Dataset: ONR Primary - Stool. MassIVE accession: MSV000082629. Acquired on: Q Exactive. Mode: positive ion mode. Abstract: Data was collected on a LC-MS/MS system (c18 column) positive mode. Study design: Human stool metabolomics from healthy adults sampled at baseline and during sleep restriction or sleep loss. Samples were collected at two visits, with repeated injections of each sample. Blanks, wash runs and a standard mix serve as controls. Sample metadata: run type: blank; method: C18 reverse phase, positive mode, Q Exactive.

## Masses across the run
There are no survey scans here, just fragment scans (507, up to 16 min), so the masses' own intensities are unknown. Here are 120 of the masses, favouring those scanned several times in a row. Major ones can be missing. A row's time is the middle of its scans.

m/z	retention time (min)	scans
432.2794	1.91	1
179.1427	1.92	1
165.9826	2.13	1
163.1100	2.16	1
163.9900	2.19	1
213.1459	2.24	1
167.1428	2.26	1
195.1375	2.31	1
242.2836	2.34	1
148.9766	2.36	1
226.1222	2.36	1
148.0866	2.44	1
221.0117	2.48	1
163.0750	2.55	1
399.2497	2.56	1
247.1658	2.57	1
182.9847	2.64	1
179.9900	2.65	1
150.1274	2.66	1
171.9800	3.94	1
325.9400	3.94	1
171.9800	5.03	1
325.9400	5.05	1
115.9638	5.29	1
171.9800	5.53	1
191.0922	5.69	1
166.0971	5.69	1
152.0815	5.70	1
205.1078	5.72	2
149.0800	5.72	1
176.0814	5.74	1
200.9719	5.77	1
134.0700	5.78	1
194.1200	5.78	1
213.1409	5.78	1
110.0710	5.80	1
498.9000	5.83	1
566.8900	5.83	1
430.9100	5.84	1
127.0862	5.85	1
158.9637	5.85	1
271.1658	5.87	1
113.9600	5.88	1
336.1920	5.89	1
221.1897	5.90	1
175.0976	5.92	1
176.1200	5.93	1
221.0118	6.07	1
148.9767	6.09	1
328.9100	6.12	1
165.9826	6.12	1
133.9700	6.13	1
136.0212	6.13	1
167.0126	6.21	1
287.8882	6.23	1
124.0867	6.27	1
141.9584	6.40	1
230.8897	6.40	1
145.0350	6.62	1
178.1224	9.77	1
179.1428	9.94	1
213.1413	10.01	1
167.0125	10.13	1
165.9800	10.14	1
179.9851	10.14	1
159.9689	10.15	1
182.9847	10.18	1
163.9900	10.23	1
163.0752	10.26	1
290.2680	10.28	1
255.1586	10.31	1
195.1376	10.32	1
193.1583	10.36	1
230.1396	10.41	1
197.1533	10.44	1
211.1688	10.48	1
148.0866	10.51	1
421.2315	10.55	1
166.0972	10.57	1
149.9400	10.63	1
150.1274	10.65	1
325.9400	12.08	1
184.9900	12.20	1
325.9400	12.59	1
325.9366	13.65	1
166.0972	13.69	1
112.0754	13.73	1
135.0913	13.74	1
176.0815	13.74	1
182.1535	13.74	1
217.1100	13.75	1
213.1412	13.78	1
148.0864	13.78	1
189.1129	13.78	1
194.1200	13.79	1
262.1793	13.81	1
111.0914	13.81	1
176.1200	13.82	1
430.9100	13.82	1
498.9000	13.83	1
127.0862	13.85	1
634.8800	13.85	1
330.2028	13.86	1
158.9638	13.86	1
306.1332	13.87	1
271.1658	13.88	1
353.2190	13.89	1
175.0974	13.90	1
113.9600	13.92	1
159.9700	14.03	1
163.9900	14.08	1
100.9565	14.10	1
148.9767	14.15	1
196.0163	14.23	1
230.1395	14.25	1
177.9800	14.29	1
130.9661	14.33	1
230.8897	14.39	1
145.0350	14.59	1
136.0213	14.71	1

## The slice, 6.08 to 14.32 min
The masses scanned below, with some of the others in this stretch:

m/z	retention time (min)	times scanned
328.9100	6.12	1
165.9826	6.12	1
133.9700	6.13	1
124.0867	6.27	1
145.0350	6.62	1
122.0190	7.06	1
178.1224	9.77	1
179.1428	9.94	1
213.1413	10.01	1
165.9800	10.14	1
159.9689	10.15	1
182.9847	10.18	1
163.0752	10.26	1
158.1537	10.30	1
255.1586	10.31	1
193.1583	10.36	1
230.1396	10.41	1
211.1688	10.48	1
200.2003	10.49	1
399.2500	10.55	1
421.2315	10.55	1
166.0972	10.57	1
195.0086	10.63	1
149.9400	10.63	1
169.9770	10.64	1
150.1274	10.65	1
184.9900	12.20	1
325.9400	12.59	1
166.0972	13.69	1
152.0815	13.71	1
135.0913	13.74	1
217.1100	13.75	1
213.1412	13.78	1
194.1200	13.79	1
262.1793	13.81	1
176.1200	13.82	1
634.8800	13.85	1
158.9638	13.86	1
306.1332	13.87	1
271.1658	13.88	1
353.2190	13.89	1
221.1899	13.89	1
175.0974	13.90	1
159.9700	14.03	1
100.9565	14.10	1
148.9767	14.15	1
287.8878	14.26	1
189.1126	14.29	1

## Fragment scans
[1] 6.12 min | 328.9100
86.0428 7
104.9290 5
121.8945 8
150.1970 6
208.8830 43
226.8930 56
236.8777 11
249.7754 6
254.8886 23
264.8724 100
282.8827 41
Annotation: Likely inorganic or metal-containing ion.

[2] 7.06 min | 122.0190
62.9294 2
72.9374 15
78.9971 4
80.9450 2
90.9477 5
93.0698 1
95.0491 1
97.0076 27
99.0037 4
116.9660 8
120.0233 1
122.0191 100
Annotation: No formula scored well. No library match.

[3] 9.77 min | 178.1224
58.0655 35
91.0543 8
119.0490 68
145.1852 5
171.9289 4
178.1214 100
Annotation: Ion formula C11H16NO+; adduct and structure open. Likely class: Benzene and substituted derivatives.
Chance of each structure for C11H16NO [M]+:
- (3-formylphenyl)methyl-trimethylazanium, C[N+](C)(C)Cc1cccc(C=O)c1 0.18
- (2-formylphenyl)methyl-trimethylazanium, C[N+](C)(C)Cc1ccccc1C=O 0.18
- trimethyl(phenacyl)azanium, C[N+](C)(C)CC(=O)c1ccccc1 0.16
- (4-formylphenyl)methyl-trimethylazanium, C[N+](C)(C)Cc1ccc(C=O)cc1 0.04
- none of these 0.44
Fragment ions:
- 58.0655 = C3H8N+
- 91.0543 = C7H7+ (C4H9NO lost)
- 119.0490 = C8H7O+ (C3H9N lost)
- 178.1214 = C11H16NO+ precursor

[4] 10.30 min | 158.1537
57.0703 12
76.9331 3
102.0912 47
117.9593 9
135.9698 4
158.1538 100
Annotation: Ion C9H20NO+, likely [M+H]+ of C9H19NO; structure open.
Fragment ions:
- 57.0703 = C4H9+
- 102.0912 = C5H12NO+ (C4H8 lost)
- 158.1538 = C9H20NO+ precursor

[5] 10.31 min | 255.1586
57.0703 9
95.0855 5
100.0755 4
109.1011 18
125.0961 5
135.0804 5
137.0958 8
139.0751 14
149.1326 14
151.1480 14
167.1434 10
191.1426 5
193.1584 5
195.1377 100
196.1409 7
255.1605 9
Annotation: Ion C14H23O4+, likely [M+H]+ of C14H22O4; structure open.
Fragment ions:
- 57.0703 = C4H9+
- 95.0855 = C7H11+
- 109.1011 = C8H13+
- 125.0961 = C8H13O+
- 135.0804 = C9H11O+
- 137.0958 = C9H13O+
- 139.0751 = C8H11O2+
- 149.1326 = C11H17+
- 151.1480 = C11H19+
- 167.1434 = C11H19O+ (C3H4O3 lost)
- 191.1426 = C13H19O+ (CH2O2 + H2O lost)
- 193.1584 = C13H21O+ (CH2O3 lost)
- 195.1377 = C12H19O2+ (C2H4O2 lost)
- 255.1605 = C14H23O4+ precursor

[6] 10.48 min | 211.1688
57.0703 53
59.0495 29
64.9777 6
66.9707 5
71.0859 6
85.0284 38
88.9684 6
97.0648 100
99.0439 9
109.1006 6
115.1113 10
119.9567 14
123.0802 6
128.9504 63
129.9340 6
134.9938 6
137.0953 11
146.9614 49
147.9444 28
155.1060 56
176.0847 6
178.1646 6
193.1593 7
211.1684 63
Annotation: Ion C13H23O2+, likely [M+H]+ of C13H22O2; structure open.
Fragment ions:
- 57.0703 = C4H9+
- 59.0495 = C3H7O+
- 71.0859 = C5H11+
- 85.0284 = C4H5O2+
- 97.0648 = C6H9O+
- 99.0439 = C5H7O2+
- 109.1006 = C8H13+
- 115.1113 = C7H15O+ (C6H8O lost)
- 123.0802 = C8H11O+ (C5H12O lost)
- 137.0953 = C9H13O+ (C4H10O lost)
- 155.1060 = C9H15O2+ (C4H8 lost)
- 193.1593 = C13H21O+ (H2O lost)
- 211.1684 = C13H23O2+ precursor

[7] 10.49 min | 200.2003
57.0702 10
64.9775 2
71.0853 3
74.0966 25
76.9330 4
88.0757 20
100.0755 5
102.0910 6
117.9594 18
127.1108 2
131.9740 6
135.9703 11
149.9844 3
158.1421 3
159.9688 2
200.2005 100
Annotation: Ion C12H26NO+, likely [M+H]+ of C12H25NO; structure open.
Chance of each structure for C12H25NO [M+H]+:
- N,N-diethyloctanamide, CCCCCCCC(=O)N(CC)CC 0.09
- Dodecanamide, CCCCCCCCCCCC(N)=O 0.07
- none of these 0.84
Fragment ions:
- 57.0702 = C4H9+
- 71.0853 = C5H11+
- 74.0966 = C4H12N+
- 88.0757 = C4H10NO+
- 100.0755 = C5H10NO+
- 102.0910 = C5H12NO+ (C7H14 lost)
- 127.1108 = C8H15O+ (C4H11N lost)
- 200.2005 = C12H26NO+ precursor

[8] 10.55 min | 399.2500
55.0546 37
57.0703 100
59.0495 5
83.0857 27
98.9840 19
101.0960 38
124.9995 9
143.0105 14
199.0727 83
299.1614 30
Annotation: [M+H]+ of C18H39O7P: Tri(butoxyethyl)phosphate, CCCCOCCOP(=O)(OCCOCCCC)OCCOCCCC, or an isomer much like it. Likely class: Organic phosphoric acids and derivatives.
Chance of each structure for C18H39O7P [M+H]+:
- Tri(butoxyethyl)phosphate, CCCCOCCOP(=O)(OCCOCCCC)OCCOCCCC 0.48
- none of these 0.52
Fragment ions:
- 55.0546 = C4H7+
- 57.0703 = C4H9+
- 59.0495 = C3H7O+
- 83.0857 = C6H11+
- 98.9840 = H4O4P+
- 101.0960 = C6H13O+
- 124.9995 = C2H6O4P+
- 143.0105 = C2H8O5P+
- 199.0727 = C6H16O5P+
- 299.1614 = C12H28O6P+

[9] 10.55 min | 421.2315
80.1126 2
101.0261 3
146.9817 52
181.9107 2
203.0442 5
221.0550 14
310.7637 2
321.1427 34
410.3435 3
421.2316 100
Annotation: Appears at about the same time as scan 8, and together they fit one molecule, C18H39O7P, as [M+H]+ there and [M+Na]+ here. So this ion is probably C18H39NaO7P+.
Fragment ions:
- 146.9817 = C2H5NaO4P+
- 203.0442 = C6H13NaO4P+
- 221.0550 = C6H15NaO5P+
- 321.1427 = C12H27NaO6P+
- 421.2316 = C18H39NaO7P+ precursor

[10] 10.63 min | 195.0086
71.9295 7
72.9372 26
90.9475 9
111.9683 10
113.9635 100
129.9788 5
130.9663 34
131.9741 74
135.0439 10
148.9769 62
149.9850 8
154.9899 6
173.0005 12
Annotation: Likely inorganic or metal-containing ion.

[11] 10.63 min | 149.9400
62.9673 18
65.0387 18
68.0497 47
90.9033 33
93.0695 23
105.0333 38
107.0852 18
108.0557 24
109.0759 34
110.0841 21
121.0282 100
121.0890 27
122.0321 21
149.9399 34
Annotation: No formula scored well. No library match.

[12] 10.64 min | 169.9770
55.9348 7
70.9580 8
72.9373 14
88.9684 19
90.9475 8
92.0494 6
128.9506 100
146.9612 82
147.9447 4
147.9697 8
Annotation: Likely inorganic or metal-containing ion.

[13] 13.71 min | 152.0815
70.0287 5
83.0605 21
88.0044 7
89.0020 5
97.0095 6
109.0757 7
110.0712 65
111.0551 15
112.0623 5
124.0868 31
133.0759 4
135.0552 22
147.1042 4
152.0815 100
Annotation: Ion formula C7H10N3O+; adduct and structure open.
Fragment ions:
- 70.0287 = C3H4NO+ (C4H6N2 lost)
- 83.0605 = C4H7N2+ (C3H3NO lost)
- 109.0757 = C6H9N2+ (HNCO lost)
- 110.0712 = C5H8N3+ (C2H2O lost)
- 111.0551 = C5H7N2O+ (C2H3N lost)
- 124.0868 = C6H10N3+ (CO lost)
- 135.0552 = C7H7N2O+ (NH3 lost)
- 152.0815 = C7H10N3O+ precursor

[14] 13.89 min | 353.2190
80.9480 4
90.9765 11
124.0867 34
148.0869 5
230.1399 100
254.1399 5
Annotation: Reads as magnesium adduct ion (MgC13H35N3O4S+). A better scan would help confirm this.

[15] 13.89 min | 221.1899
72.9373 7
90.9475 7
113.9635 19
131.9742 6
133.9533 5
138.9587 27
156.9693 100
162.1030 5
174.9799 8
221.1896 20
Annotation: Likely inorganic or metal-containing ion.

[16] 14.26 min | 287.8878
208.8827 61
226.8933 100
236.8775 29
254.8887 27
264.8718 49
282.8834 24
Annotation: Likely inorganic or metal-containing ion.

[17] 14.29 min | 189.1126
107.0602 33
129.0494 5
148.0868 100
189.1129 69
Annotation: Tentative composition C10H13N4+.
Fragment ions:
- 107.0602 = C6H7N2+ (C4H6N2 lost)
- 148.0868 = C8H10N3+ (C2H3N lost)
- 189.1129 = C10H13N4+ precursor

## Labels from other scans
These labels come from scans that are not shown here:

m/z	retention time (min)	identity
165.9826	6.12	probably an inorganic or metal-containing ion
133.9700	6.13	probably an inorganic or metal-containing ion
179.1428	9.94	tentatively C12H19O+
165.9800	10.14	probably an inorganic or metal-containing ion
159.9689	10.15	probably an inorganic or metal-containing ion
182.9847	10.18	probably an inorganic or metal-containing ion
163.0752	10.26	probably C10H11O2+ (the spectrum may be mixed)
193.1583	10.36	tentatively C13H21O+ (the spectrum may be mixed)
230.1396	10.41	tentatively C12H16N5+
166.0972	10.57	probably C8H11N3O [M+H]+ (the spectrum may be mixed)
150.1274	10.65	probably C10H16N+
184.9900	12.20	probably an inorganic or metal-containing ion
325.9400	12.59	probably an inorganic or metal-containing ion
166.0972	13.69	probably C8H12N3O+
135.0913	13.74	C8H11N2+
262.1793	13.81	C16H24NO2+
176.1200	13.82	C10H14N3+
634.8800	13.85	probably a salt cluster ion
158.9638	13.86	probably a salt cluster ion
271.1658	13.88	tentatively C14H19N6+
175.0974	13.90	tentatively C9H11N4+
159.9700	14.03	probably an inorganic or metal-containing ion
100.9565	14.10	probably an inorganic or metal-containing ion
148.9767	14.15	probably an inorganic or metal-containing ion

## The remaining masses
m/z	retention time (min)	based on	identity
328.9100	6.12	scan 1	probably an inorganic or metal-containing ion
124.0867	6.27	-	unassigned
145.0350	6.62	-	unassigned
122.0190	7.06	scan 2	unassigned
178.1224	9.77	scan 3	C11H16NO+
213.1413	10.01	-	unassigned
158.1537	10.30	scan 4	probably C9H19NO [M+H]+
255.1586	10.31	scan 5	probably C14H22O4 [M+H]+
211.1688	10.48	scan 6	probably C13H22O2 [M+H]+
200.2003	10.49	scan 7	probably C12H25NO [M+H]+
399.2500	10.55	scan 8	Tri(butoxyethyl)phosphate or an isomer, C18H39O7P [M+H]+, usually a lab contaminant
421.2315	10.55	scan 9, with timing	probably [M+Na]+ of the molecule that gives 399.2500 (Tri(butoxyethyl)phosphate or an isomer), usually a lab contaminant
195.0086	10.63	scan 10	probably an inorganic or metal-containing ion
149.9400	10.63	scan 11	unassigned
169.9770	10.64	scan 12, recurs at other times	probably an inorganic or metal-containing ion (perhaps background, or a peak's tail)
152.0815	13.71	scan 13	C7H10N3O+
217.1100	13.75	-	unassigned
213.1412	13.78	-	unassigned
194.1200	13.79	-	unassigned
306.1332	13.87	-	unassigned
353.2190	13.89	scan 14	probably a magnesium adduct ion
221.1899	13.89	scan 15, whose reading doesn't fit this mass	unassigned
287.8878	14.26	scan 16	probably an inorganic or metal-containing ion
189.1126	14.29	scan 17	tentatively C10H13N4+

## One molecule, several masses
- At 10.55 min, 2 masses probably come from one molecule, Tri(butoxyethyl)phosphate or an isomer (C18H39O7P), usually a lab contaminant: 399.2500 [M+H]+ and 421.2315 [M+Na]+.